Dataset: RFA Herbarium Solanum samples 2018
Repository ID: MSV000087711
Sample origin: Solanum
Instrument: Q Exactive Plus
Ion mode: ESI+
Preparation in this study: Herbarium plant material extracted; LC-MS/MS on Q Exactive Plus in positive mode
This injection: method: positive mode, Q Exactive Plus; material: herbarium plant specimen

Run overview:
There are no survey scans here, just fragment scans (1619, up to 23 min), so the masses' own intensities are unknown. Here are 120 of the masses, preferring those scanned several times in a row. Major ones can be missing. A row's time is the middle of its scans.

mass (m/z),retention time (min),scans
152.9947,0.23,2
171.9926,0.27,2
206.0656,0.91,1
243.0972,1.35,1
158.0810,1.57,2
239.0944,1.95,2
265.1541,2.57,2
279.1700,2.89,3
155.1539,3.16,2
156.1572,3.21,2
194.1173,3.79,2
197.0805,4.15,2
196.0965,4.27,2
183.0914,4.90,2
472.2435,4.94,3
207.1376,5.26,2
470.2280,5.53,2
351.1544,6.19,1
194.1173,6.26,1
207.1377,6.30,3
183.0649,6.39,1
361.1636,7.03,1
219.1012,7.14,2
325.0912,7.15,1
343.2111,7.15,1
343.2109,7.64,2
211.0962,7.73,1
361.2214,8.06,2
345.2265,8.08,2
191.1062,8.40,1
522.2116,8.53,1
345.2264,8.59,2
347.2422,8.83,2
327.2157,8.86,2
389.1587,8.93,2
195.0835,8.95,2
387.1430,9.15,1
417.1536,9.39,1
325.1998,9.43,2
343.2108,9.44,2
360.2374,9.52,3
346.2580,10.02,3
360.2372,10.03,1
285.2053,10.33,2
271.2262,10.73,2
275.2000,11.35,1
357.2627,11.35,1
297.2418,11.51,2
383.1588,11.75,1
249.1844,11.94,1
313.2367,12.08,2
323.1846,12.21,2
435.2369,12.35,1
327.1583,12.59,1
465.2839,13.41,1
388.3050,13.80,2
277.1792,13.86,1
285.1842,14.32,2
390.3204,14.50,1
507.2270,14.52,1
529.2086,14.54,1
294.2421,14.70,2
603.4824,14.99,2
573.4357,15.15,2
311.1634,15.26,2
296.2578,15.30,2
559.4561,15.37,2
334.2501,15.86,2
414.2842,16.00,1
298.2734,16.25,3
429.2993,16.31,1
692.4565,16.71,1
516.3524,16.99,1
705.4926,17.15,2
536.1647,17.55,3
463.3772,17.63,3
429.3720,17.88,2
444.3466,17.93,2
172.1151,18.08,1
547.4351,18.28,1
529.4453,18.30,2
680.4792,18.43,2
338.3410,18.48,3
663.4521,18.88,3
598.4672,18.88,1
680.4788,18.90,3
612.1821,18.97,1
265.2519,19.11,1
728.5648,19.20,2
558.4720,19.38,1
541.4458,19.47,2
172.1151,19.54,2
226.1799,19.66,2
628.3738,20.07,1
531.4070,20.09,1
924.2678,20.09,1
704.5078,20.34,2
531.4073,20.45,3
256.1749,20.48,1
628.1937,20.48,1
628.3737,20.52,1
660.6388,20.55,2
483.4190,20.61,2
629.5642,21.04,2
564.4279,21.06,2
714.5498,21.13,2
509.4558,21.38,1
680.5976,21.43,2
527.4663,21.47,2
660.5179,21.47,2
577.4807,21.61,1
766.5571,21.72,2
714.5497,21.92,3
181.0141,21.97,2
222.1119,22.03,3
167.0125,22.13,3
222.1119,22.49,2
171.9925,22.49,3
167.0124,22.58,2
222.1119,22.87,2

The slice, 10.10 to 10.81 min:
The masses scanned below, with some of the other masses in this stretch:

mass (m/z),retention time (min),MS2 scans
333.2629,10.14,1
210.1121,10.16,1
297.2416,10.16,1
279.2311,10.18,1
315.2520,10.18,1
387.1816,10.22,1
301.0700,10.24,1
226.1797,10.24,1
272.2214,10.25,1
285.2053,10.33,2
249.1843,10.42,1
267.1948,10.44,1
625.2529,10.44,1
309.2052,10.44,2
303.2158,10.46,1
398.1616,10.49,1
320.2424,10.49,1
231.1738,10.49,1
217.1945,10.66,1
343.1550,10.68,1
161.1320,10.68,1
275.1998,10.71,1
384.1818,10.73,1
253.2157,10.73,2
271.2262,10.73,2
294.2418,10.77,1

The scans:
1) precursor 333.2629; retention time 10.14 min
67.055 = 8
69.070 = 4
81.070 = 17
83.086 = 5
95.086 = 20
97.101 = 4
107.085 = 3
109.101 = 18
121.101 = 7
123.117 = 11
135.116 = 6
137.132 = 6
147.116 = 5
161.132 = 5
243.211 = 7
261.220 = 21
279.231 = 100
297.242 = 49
C18H37O5+; most likely C18H36O5 as [M+H]+. No structure assigned.
Assigned peaks: m/z 67.055 C5H7+; m/z 69.070 C5H9+; m/z 81.070 C6H9+; m/z 83.086 C6H11+; m/z 95.086 C7H11+; m/z 109.101 C8H13+; m/z 121.101 C9H13+; m/z 123.117 C9H15+; m/z 135.116 C10H15+; m/z 137.132 C10H17+; m/z 147.116 C11H15+; m/z 161.132 C12H17+; m/z 243.211 C18H27+; m/z 261.220 C18H29O+; m/z 279.231 C18H31O2+ (3 H2O lost); m/z 297.242 C18H33O3+ (2 H2O lost)

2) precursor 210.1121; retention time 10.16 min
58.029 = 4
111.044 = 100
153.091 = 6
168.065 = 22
Likely Propoxur, CNC(=O)Oc1ccccc1OC(C)C (C11H15NO3, [M+H]+). Class: Benzene and substituted derivatives.
Assigned peaks: m/z 111.044 C6H7O2+ (C5H9NO lost); m/z 153.091 C9H13O2+ (C2H3NO lost); m/z 168.065 C8H10NO3+ (C3H6 lost)
Ranked candidates for C11H15NO3 [M+H]+: Propoxur, CNC(=O)Oc1ccccc1OC(C)C: 0.82; other: 0.18

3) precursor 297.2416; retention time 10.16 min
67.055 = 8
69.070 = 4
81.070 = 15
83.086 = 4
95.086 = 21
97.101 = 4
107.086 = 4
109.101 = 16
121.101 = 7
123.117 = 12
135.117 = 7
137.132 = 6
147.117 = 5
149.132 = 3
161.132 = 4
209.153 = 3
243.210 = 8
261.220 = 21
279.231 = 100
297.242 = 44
Appears at about the same time as scan 1, and the two masses fit one molecule, C18H36O5, as [M+H]+ there and [M+H-2H2O]+ here. That would make the ion C18H33O3+.
Assigned peaks: m/z 67.055 C5H7+; m/z 69.070 C5H9+; m/z 81.070 C6H9+; m/z 95.086 C7H11+; m/z 97.101 C7H13+; m/z 109.101 C8H13+; m/z 121.101 C9H13+; m/z 123.117 C9H15+; m/z 135.117 C10H15+; m/z 137.132 C10H17+; m/z 147.117 C11H15+; m/z 243.210 C18H27+ (3 H2O lost); m/z 261.220 C18H29O+ (2 H2O lost); m/z 279.231 C18H31O2+ (H2O lost); m/z 297.242 C18H33O3+ precursor

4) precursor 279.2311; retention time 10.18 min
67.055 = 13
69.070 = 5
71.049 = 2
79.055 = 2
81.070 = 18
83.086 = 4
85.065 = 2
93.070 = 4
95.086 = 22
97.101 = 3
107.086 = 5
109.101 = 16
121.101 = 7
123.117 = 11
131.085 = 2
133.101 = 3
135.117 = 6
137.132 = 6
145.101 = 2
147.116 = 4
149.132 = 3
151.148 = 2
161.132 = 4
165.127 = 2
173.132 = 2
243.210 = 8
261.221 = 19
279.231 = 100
Ion formula C18H31O2+; adduct and structure open. Class: Fatty Acyls.
Assigned peaks: m/z 67.055 C5H7+; m/z 69.070 C5H9+; m/z 71.049 C4H7O+; m/z 79.055 C6H7+; m/z 81.070 C6H9+; m/z 83.086 C6H11+; m/z 85.065 C5H9O+; m/z 93.070 C7H9+; m/z 95.086 C7H11+; m/z 97.101 C7H13+; m/z 107.086 C8H11+; m/z 109.101 C8H13+; m/z 121.101 C9H13+; m/z 123.117 C9H15+; m/z 131.085 C10H11+; m/z 133.101 C10H13+; m/z 135.117 C10H15+; m/z 137.132 C10H17+; m/z 145.101 C11H13+; m/z 147.116 C11H15+; m/z 149.132 C11H17+; m/z 151.148 C11H19+; m/z 161.132 C12H17+; m/z 165.127 C11H17O+; m/z 243.210 C18H27+ (2 H2O lost); m/z 261.221 C18H29O+ (H2O lost); m/z 279.231 C18H31O2+ precursor

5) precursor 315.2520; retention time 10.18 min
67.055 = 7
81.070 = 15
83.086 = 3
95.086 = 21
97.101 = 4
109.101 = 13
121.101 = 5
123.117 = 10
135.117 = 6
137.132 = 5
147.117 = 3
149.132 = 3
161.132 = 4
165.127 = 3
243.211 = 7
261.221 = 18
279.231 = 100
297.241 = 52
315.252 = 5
Elutes with scan 1, and the two masses fit one molecule, C18H36O5, as [M+H]+ there and [M+H-H2O]+ here. So this ion is probably C18H35O4+.
Assigned peaks: m/z 67.055 C5H7+; m/z 81.070 C6H9+; m/z 95.086 C7H11+; m/z 109.101 C8H13+; m/z 121.101 C9H13+; m/z 123.117 C9H15+; m/z 135.117 C10H15+; m/z 137.132 C10H17+; m/z 161.132 C12H17+; m/z 243.211 C18H27+; m/z 261.221 C18H29O+ (3 H2O lost); m/z 279.231 C18H31O2+ (2 H2O lost); m/z 297.241 C18H33O3+ (H2O lost); m/z 315.252 C18H35O4+ precursor

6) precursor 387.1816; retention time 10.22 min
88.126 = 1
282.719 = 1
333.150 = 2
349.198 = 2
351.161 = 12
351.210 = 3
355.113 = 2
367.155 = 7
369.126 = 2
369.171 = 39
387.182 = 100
Formula only (level 4): C20H23FN4O3, [M+H]+.
Assigned peaks: m/z 333.150 C20H18FN4+ (3 H2O lost); m/z 351.161 C20H20FN4O+ (2 H2O lost); m/z 369.171 C20H22FN4O2+ (H2O lost); m/z 387.182 C20H24FN4O3+ precursor

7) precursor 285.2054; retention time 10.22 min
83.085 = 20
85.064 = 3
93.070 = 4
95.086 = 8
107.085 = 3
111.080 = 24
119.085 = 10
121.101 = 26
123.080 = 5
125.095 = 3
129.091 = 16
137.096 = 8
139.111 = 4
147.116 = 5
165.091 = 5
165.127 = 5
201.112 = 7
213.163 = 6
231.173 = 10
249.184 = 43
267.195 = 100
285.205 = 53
Ion formula C16H29O4+; adduct and structure open.
Assigned peaks: m/z 83.085 C6H11+; m/z 95.086 C7H11+; m/z 111.080 C7H11O+; m/z 119.085 C9H11+; m/z 121.101 C9H13+; m/z 123.080 C8H11O+; m/z 129.091 C7H13O2+; m/z 137.096 C9H13O+; m/z 139.111 C9H15O+; m/z 147.116 C11H15+; m/z 165.127 C11H17O+; m/z 201.112 C10H17O4+ (C6H12 lost); m/z 213.163 C16H21+; m/z 231.173 C16H23O+ (3 H2O lost); m/z 249.184 C16H25O2+ (2 H2O lost); m/z 267.195 C16H27O3+ (H2O lost); m/z 285.205 C16H29O4+ precursor

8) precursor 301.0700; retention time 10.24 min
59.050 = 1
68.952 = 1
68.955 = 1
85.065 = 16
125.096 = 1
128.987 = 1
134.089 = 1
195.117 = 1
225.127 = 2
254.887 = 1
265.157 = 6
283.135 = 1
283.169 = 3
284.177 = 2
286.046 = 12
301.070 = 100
Ion formula C16H13O6+; adduct and structure open.

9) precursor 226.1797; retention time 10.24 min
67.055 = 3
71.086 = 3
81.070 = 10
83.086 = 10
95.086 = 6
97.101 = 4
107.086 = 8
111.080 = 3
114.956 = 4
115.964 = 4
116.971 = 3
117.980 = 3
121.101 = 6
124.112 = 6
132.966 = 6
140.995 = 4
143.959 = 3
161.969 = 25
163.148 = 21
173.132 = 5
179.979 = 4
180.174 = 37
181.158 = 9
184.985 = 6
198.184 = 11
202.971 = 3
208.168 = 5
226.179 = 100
Ion formula C13H24NO2+; adduct and structure open.
Assigned peaks: m/z 67.055 C5H7+; m/z 71.086 C5H11+; m/z 81.070 C6H9+; m/z 83.086 C6H11+; m/z 95.086 C7H11+; m/z 97.101 C7H13+; m/z 107.086 C8H11+; m/z 111.080 C7H11O+; m/z 121.101 C9H13+; m/z 124.112 C8H14N+; m/z 163.148 C12H19+ (CH5NO2 lost); m/z 173.132 C13H17+ (2 H2O + NH3 lost); m/z 180.174 C12H22N+ (CH2O2 lost); m/z 181.158 C12H21O+ (CH3NO lost); m/z 198.184 C12H24NO+ (CO lost); m/z 208.168 C13H22NO+ (H2O lost); m/z 226.179 C13H24NO2+ precursor

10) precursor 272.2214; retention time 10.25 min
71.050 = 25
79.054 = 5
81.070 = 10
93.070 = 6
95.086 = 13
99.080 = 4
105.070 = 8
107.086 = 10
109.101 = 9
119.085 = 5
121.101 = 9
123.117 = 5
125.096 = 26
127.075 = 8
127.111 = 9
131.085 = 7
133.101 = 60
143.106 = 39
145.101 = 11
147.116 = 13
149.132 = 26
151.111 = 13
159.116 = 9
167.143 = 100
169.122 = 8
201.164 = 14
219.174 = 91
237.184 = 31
C15H30NO3+; most likely C15H26O3 as [M+NH4]+. No structure assigned.
Assigned peaks: m/z 71.050 C4H7O+; m/z 79.054 C6H7+; m/z 81.070 C6H9+; m/z 93.070 C7H9+; m/z 95.086 C7H11+; m/z 99.080 C6H11O+; m/z 105.070 C8H9+; m/z 107.086 C8H11+; m/z 109.101 C8H13+; m/z 119.085 C9H11+; m/z 121.101 C9H13+; m/z 123.117 C9H15+; m/z 125.096 C8H13O+; m/z 127.075 C7H11O2+; m/z 127.111 C8H15O+; m/z 131.085 C10H11+; m/z 133.101 C10H13+; m/z 143.106 C8H15O2+; m/z 145.101 C11H13+; m/z 147.116 C11H15+; m/z 149.132 C11H17+; m/z 159.116 C12H15+; m/z 167.143 C11H19O+; m/z 169.122 C10H17O2+; m/z 201.164 C15H21+; m/z 219.174 C15H23O+ (2 H2O + NH3 lost); m/z 237.184 C15H25O2+ (H2O + NH3 lost)

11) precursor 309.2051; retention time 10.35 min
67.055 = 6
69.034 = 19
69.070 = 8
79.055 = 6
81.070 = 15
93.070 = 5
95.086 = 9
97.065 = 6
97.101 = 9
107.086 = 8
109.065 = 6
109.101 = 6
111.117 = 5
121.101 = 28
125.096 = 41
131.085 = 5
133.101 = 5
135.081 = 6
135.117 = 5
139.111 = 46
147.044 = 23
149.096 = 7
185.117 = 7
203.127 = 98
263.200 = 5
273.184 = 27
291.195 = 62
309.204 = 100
Ion formula C18H29O4+; adduct and structure open.
Assigned peaks: m/z 67.055 C5H7+; m/z 69.034 C4H5O+; m/z 69.070 C5H9+; m/z 79.055 C6H7+; m/z 81.070 C6H9+; m/z 93.070 C7H9+; m/z 95.086 C7H11+; m/z 97.065 C6H9O+; m/z 97.101 C7H13+; m/z 107.086 C8H11+; m/z 109.065 C7H9O+; m/z 109.101 C8H13+; m/z 111.117 C8H15+; m/z 121.101 C9H13+; m/z 125.096 C8H13O+; m/z 131.085 C10H11+; m/z 133.101 C10H13+; m/z 135.081 C9H11O+; m/z 135.117 C10H15+; m/z 139.111 C9H15O+; m/z 147.044 C9H7O2+; m/z 149.096 C10H13O+; m/z 185.117 C10H17O3+; m/z 203.127 C10H19O4+; m/z 263.200 C17H27O2+ (CH2O2 lost); m/z 273.184 C18H25O2+ (2 H2O lost); m/z 291.195 C18H27O3+ (H2O lost); m/z 309.204 C18H29O4+ precursor

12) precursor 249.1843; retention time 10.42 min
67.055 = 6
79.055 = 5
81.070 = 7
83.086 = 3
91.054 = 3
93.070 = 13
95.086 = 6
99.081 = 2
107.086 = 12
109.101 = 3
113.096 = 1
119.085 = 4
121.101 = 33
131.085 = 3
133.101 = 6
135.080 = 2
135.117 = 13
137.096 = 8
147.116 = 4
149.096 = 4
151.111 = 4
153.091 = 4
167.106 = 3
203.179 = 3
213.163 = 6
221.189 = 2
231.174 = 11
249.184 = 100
Ion formula C16H25O2+; adduct and structure open.
Assigned peaks: m/z 67.055 C5H7+; m/z 79.055 C6H7+; m/z 81.070 C6H9+; m/z 83.086 C6H11+; m/z 91.054 C7H7+; m/z 93.070 C7H9+; m/z 95.086 C7H11+; m/z 99.081 C6H11O+; m/z 107.086 C8H11+; m/z 109.101 C8H13+; m/z 113.096 C7H13O+; m/z 119.085 C9H11+; m/z 121.101 C9H13+; m/z 131.085 C10H11+; m/z 133.101 C10H13+; m/z 135.080 C9H11O+; m/z 135.117 C10H15+; m/z 137.096 C9H13O+; m/z 147.116 C11H15+; m/z 149.096 C10H13O+; m/z 151.111 C10H15O+ (C6H10O lost); m/z 153.091 C9H13O2+ (C7H12 lost); m/z 167.106 C10H15O2+ (C6H10 lost); m/z 203.179 C15H23+ (CH2O2 lost); m/z 213.163 C16H21+ (2 H2O lost); m/z 221.189 C15H25O+ (CO lost); m/z 231.174 C16H23O+ (H2O lost); m/z 249.184 C16H25O2+ precursor

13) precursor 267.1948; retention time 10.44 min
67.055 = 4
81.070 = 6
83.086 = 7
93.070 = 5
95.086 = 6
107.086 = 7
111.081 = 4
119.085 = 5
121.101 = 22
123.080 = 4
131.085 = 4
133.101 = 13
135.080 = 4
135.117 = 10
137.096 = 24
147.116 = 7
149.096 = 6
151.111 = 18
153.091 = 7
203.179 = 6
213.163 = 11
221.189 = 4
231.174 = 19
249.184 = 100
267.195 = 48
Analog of FA 18:2;O; mass difference -30.0470, -C2H6. 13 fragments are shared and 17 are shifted. Formula C16H26O3, [M+H]+. The link is tentative.
Assigned peaks: m/z 67.055 C5H7+; m/z 81.070 C6H9+; m/z 83.086 C6H11+; m/z 93.070 C7H9+; m/z 95.086 C7H11+; m/z 107.086 C8H11+; m/z 111.081 C7H11O+; m/z 119.085 C9H11+; m/z 121.101 C9H13+; m/z 123.080 C8H11O+; m/z 131.085 C10H11+; m/z 133.101 C10H13+; m/z 135.080 C9H11O+; m/z 135.117 C10H15+; m/z 137.096 C9H13O+; m/z 147.116 C11H15+; m/z 149.096 C10H13O+; m/z 151.111 C10H15O+; m/z 203.179 C15H23+ (CH2O2 + H2O lost); m/z 213.163 C16H21+ (3 H2O lost); m/z 221.189 C15H25O+ (CH2O2 lost); m/z 231.174 C16H23O+ (2 H2O lost); m/z 249.184 C16H25O2+ (H2O lost); m/z 267.195 C16H27O3+ precursor

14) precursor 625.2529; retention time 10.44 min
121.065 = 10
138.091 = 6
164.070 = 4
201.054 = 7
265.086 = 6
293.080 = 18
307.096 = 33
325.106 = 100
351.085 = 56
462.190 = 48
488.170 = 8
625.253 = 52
C36H36N2O8, [M+H]+: Grossamide or its isomer or an isomer (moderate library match). COc1cc(C2Oc3c(OC)cc(C=CC(=O)NCCc4ccc(O)cc4)cc3C2C(=O)NCCc2ccc(O)cc2)ccc1O. Compound class: Phenylpropanoids and polyketides / 2-arylbenzofuran flavonoids.
Assigned peaks: m/z 121.065 C8H9O+; m/z 201.054 C12H9O3+; m/z 265.086 C17H13O3+; m/z 307.096 C19H15O4+; m/z 325.106 C19H17O5+; m/z 351.085 C20H15O6+; m/z 462.190 C27H28NO6+; m/z 625.253 C36H37N2O8+ precursor

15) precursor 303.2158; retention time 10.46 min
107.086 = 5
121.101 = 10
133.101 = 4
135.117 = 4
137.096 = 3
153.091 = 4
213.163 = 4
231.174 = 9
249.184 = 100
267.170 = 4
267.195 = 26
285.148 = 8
C16H31O5+; most likely C16H30O5 as [M+H]+. No structure assigned. Class: Fatty Acyls.
Assigned peaks: m/z 107.086 C8H11+; m/z 121.101 C9H13+; m/z 135.117 C10H15+; m/z 213.163 C16H21+; m/z 231.174 C16H23O+; m/z 249.184 C16H25O2+ (3 H2O lost); m/z 267.195 C16H27O3+ (2 H2O lost)
Ranked candidates for C16H30O5 [M+H]+: CC(O)CCC1C(O)CC(O)C1CCCCCCC(=O)O: 0.07; xi-8-Hydroxyhexadecanedioic acid, O=C(O)CCCCCCCC(O)CCCCCCC(=O)O: 0.03; other: 0.90

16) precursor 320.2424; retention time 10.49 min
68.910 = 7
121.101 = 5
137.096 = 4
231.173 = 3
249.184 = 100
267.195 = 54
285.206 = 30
Elutes with scan 15, and together they fit one molecule, C16H30O5, as [M+H]+ there and [M+NH4]+ here. That would make the ion C16H34NO5+.
Assigned peaks: m/z 121.101 C9H13+; m/z 249.184 C16H25O2+; m/z 267.195 C16H27O3+ (2 H2O + NH3 lost); m/z 285.206 C16H29O4+ (H2O + NH3 lost)

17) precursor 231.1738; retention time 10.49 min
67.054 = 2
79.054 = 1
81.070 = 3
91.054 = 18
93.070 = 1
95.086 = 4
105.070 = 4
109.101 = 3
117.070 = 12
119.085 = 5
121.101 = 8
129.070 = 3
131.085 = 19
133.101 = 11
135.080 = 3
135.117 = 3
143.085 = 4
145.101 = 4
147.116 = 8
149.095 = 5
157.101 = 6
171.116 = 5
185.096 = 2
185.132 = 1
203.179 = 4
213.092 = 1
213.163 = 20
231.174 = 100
Comes out with scan 13, and the two masses fit one molecule, C16H26O3, as [M+H]+ there and [M+H-2H2O]+ here. The ion is then C16H23O+.
Assigned peaks: m/z 67.054 C5H7+; m/z 79.054 C6H7+; m/z 81.070 C6H9+; m/z 91.054 C7H7+; m/z 93.070 C7H9+; m/z 95.086 C7H11+; m/z 105.070 C8H9+; m/z 109.101 C8H13+; m/z 117.070 C9H9+; m/z 119.085 C9H11+; m/z 121.101 C9H13+; m/z 129.070 C10H9+; m/z 131.085 C10H11+; m/z 133.101 C10H13+ (C6H10O lost); m/z 135.080 C9H11O+ (C7H12 lost); m/z 135.117 C10H15+ (C6H8O lost); m/z 143.085 C11H11+ (C5H12O lost); m/z 145.101 C11H13+ (C5H10O lost); m/z 147.116 C11H15+ (C5H8O lost); m/z 149.095 C10H13O+ (C6H10 lost); m/z 157.101 C12H13+ (C4H10O lost); m/z 171.116 C13H15+ (C3H8O lost); m/z 185.132 C14H17+ (C2H6O lost); m/z 203.179 C15H23+ (CO lost); m/z 213.163 C16H21+ (H2O lost); m/z 231.174 C16H23O+ precursor

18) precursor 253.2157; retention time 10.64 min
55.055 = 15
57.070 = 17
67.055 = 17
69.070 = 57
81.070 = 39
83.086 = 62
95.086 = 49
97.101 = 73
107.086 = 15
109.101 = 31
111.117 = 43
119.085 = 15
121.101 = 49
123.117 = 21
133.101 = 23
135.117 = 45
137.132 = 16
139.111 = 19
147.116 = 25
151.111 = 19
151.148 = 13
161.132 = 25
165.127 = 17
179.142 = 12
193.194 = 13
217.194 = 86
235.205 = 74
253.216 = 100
Ion formula C16H29O2+; adduct and structure open. Class: Fatty Acyls.
Assigned peaks: m/z 55.055 C4H7+; m/z 57.070 C4H9+; m/z 67.055 C5H7+; m/z 69.070 C5H9+; m/z 81.070 C6H9+; m/z 83.086 C6H11+; m/z 95.086 C7H11+; m/z 97.101 C7H13+; m/z 107.086 C8H11+; m/z 109.101 C8H13+; m/z 111.117 C8H15+; m/z 119.085 C9H11+; m/z 121.101 C9H13+; m/z 123.117 C9H15+; m/z 133.101 C10H13+; m/z 135.117 C10H15+; m/z 137.132 C10H17+; m/z 139.111 C9H15O+; m/z 151.111 C10H15O+; m/z 151.148 C11H19+; m/z 165.127 C11H17O+ (C5H12O lost); m/z 179.142 C12H19O+ (C4H10O lost); m/z 193.194 C14H25+ (C2H4O2 lost); m/z 217.194 C16H25+ (2 H2O lost); m/z 235.205 C16H27O+ (H2O lost); m/z 253.216 C16H29O2+ precursor

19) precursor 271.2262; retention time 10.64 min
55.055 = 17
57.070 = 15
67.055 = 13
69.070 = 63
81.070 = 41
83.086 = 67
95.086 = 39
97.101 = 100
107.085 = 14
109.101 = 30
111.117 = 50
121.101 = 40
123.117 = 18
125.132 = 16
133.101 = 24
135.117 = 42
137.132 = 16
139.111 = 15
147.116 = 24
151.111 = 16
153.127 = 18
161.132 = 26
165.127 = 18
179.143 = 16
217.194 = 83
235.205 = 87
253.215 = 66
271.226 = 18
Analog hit: 16-hydroxypalmitic acid | O=C(O)CCCCCCCCCCCCCCCO | [M+H]+ | delta -2.0157 | -H2. (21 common, 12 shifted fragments) Likely C16H30O3, observed as [M+H]+. Reads as two fewer hydrogens (one more ring or double bond). Treat the relationship as a lead only.
Assigned peaks: m/z 55.055 C4H7+; m/z 57.070 C4H9+; m/z 67.055 C5H7+; m/z 69.070 C5H9+; m/z 81.070 C6H9+; m/z 83.086 C6H11+; m/z 95.086 C7H11+; m/z 97.101 C7H13+; m/z 107.085 C8H11+; m/z 109.101 C8H13+; m/z 111.117 C8H15+; m/z 121.101 C9H13+; m/z 123.117 C9H15+; m/z 125.132 C9H17+; m/z 133.101 C10H13+; m/z 135.117 C10H15+; m/z 137.132 C10H17+; m/z 139.111 C9H15O+; m/z 147.116 C11H15+; m/z 153.127 C10H17O+; m/z 217.194 C16H25+ (3 H2O lost); m/z 235.205 C16H27O+ (2 H2O lost); m/z 253.215 C16H29O2+ (H2O lost); m/z 271.226 C16H31O3+ precursor

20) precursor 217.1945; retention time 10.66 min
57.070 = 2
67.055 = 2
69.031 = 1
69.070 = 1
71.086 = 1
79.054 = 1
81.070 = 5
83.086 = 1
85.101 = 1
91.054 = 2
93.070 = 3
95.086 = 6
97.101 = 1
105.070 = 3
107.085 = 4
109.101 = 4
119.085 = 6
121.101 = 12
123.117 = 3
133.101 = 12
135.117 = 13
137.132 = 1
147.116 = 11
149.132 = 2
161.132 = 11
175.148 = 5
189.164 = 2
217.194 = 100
Ion formula C16H25+; adduct and structure open.
Assigned peaks: m/z 57.070 C4H9+; m/z 67.055 C5H7+; m/z 69.070 C5H9+; m/z 71.086 C5H11+; m/z 79.054 C6H7+; m/z 81.070 C6H9+; m/z 83.086 C6H11+; m/z 85.101 C6H13+; m/z 91.054 C7H7+; m/z 93.070 C7H9+; m/z 95.086 C7H11+; m/z 97.101 C7H13+; m/z 105.070 C8H9+; m/z 107.085 C8H11+; m/z 109.101 C8H13+; m/z 119.085 C9H11+ (C7H14 lost); m/z 121.101 C9H13+ (C7H12 lost); m/z 123.117 C9H15+ (C7H10 lost); m/z 133.101 C10H13+ (C6H12 lost); m/z 135.117 C10H15+ (C6H10 lost); m/z 137.132 C10H17+ (C6H8 lost); m/z 147.116 C11H15+ (C5H10 lost); m/z 149.132 C11H17+ (C5H8 lost); m/z 161.132 C12H17+ (C4H8 lost); m/z 175.148 C13H19+ (C3H6 lost); m/z 189.164 C14H21+ (C2H4 lost); m/z 217.194 C16H25+ precursor

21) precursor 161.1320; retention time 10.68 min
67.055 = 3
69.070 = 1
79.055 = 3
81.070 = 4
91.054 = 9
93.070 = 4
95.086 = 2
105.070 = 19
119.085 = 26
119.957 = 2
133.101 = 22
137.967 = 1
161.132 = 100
Ion formula C12H17+; adduct and structure open.
Assigned peaks: m/z 67.055 C5H7+ (C7H10 lost); m/z 69.070 C5H9+ (C7H8 lost); m/z 79.055 C6H7+ (C6H10 lost); m/z 81.070 C6H9+ (C6H8 lost); m/z 91.054 C7H7+ (C5H10 lost); m/z 93.070 C7H9+ (C5H8 lost); m/z 95.086 C7H11+ (C5H6 lost); m/z 105.070 C8H9+ (C4H8 lost); m/z 119.085 C9H11+ (C3H6 lost); m/z 133.101 C10H13+ (C2H4 lost); m/z 161.132 C12H17+ precursor

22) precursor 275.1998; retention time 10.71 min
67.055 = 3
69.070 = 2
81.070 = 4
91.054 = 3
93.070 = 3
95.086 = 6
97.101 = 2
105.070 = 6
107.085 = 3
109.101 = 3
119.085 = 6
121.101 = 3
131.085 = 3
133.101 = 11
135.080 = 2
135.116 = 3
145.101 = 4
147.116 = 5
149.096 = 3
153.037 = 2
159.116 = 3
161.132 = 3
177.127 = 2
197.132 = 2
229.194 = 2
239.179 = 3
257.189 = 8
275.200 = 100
Ion formula C18H27O2+; adduct and structure open.
Assigned peaks: m/z 67.055 C5H7+; m/z 69.070 C5H9+; m/z 81.070 C6H9+; m/z 91.054 C7H7+; m/z 93.070 C7H9+; m/z 95.086 C7H11+; m/z 97.101 C7H13+; m/z 105.070 C8H9+; m/z 107.085 C8H11+; m/z 109.101 C8H13+; m/z 119.085 C9H11+; m/z 121.101 C9H13+; m/z 131.085 C10H11+; m/z 133.101 C10H13+; m/z 135.080 C9H11O+; m/z 135.116 C10H15+; m/z 145.101 C11H13+; m/z 147.116 C11H15+; m/z 149.096 C10H13O+; m/z 159.116 C12H15+; m/z 161.132 C12H17+; m/z 177.127 C12H17O+ (C6H10O lost); m/z 197.132 C15H17+; m/z 229.194 C17H25+ (CH2O2 lost); m/z 239.179 C18H23+ (2 H2O lost); m/z 275.200 C18H27O2+ precursor

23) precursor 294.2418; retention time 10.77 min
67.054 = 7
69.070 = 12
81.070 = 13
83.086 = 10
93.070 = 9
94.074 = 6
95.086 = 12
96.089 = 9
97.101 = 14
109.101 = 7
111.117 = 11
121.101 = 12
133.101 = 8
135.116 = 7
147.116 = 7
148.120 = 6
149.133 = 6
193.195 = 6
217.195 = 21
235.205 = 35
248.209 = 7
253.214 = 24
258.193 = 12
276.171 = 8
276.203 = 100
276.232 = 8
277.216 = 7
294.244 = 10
Ion formula C18H32NO2+; adduct and structure open. This ion alone may not settle the call.
Assigned peaks: m/z 67.054 C5H7+; m/z 69.070 C5H9+; m/z 81.070 C6H9+; m/z 83.086 C6H11+; m/z 93.070 C7H9+; m/z 95.086 C7H11+; m/z 97.101 C7H13+; m/z 109.101 C8H13+; m/z 111.117 C8H15+; m/z 121.101 C9H13+; m/z 133.101 C10H13+; m/z 135.116 C10H15+; m/z 147.116 C11H15+; m/z 149.133 C11H17+; m/z 193.195 C14H25+; m/z 217.195 C16H25+ (C2H7NO2 lost); m/z 235.205 C16H27O+ (C2H5NO lost); m/z 276.232 C18H30NO+ (H2O lost); m/z 277.216 C18H29O2+ (NH3 lost); m/z 294.244 C18H32NO2+ precursor

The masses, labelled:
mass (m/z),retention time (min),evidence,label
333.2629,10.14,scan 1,probably C18H36O5 [M+H]+
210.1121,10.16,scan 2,"likely Propoxur, C11H15NO3 [M+H]+"
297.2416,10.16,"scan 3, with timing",probably [M+H-2H2O]+ of the molecule that gives 333.2629 (C18H36O5)
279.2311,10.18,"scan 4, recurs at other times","C18H31O2+ (perhaps background, or a peak's tail)"
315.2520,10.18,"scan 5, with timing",probably [M+H-H2O]+ of the molecule that gives 333.2629 (C18H36O5)
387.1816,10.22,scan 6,probably C20H23FN4O3 [M+H]+
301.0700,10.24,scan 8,probably C16H13O6+
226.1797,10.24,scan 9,C13H24NO2+
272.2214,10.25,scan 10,probably C15H26O3 [M+NH4]+
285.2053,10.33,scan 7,C16H29O4+
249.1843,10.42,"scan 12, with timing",probably [M+H-H2O]+ of the molecule that gives 267.1948 (C16H26O3)
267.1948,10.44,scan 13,probably C16H26O3 [M+H]+
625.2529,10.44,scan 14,"tentatively Grossamide or its isomer, C36H36N2O8 [M+H]+"
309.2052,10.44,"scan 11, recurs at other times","C18H29O4+ (perhaps background, or a peak's tail)"
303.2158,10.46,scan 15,probably C16H30O5 [M+H]+
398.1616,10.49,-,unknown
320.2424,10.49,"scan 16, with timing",probably [M+NH4]+ of the molecule that gives 303.2158 (C16H30O5)
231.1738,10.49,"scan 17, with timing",probably [M+H-2H2O]+ of the molecule that gives 267.1948 (C16H26O3)
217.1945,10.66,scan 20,C16H25+
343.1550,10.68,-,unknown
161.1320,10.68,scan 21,C12H17+
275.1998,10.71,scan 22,C18H27O2+
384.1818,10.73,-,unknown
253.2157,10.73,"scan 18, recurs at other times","C16H29O2+ (perhaps background, or a peak's tail)"
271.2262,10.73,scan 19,probably C16H30O3 [M+H]+
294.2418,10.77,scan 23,probably C18H32NO2+

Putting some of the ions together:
- At 10.14 min, 3 masses probably come from one molecule, C18H36O5: 333.2629 [M+H]+, 315.2520 [M+H-H2O]+ and 297.2416 [M+H-2H2O]+.
- At 10.44 min, 3 masses probably come from one molecule, C16H26O3: 267.1948 [M+H]+, 249.1843 [M+H-H2O]+ and 231.1738 [M+H-2H2O]+.
- At 10.46 min, 2 masses probably come from one molecule, C16H30O5: 303.2158 [M+H]+ and 320.2424 [M+NH4]+.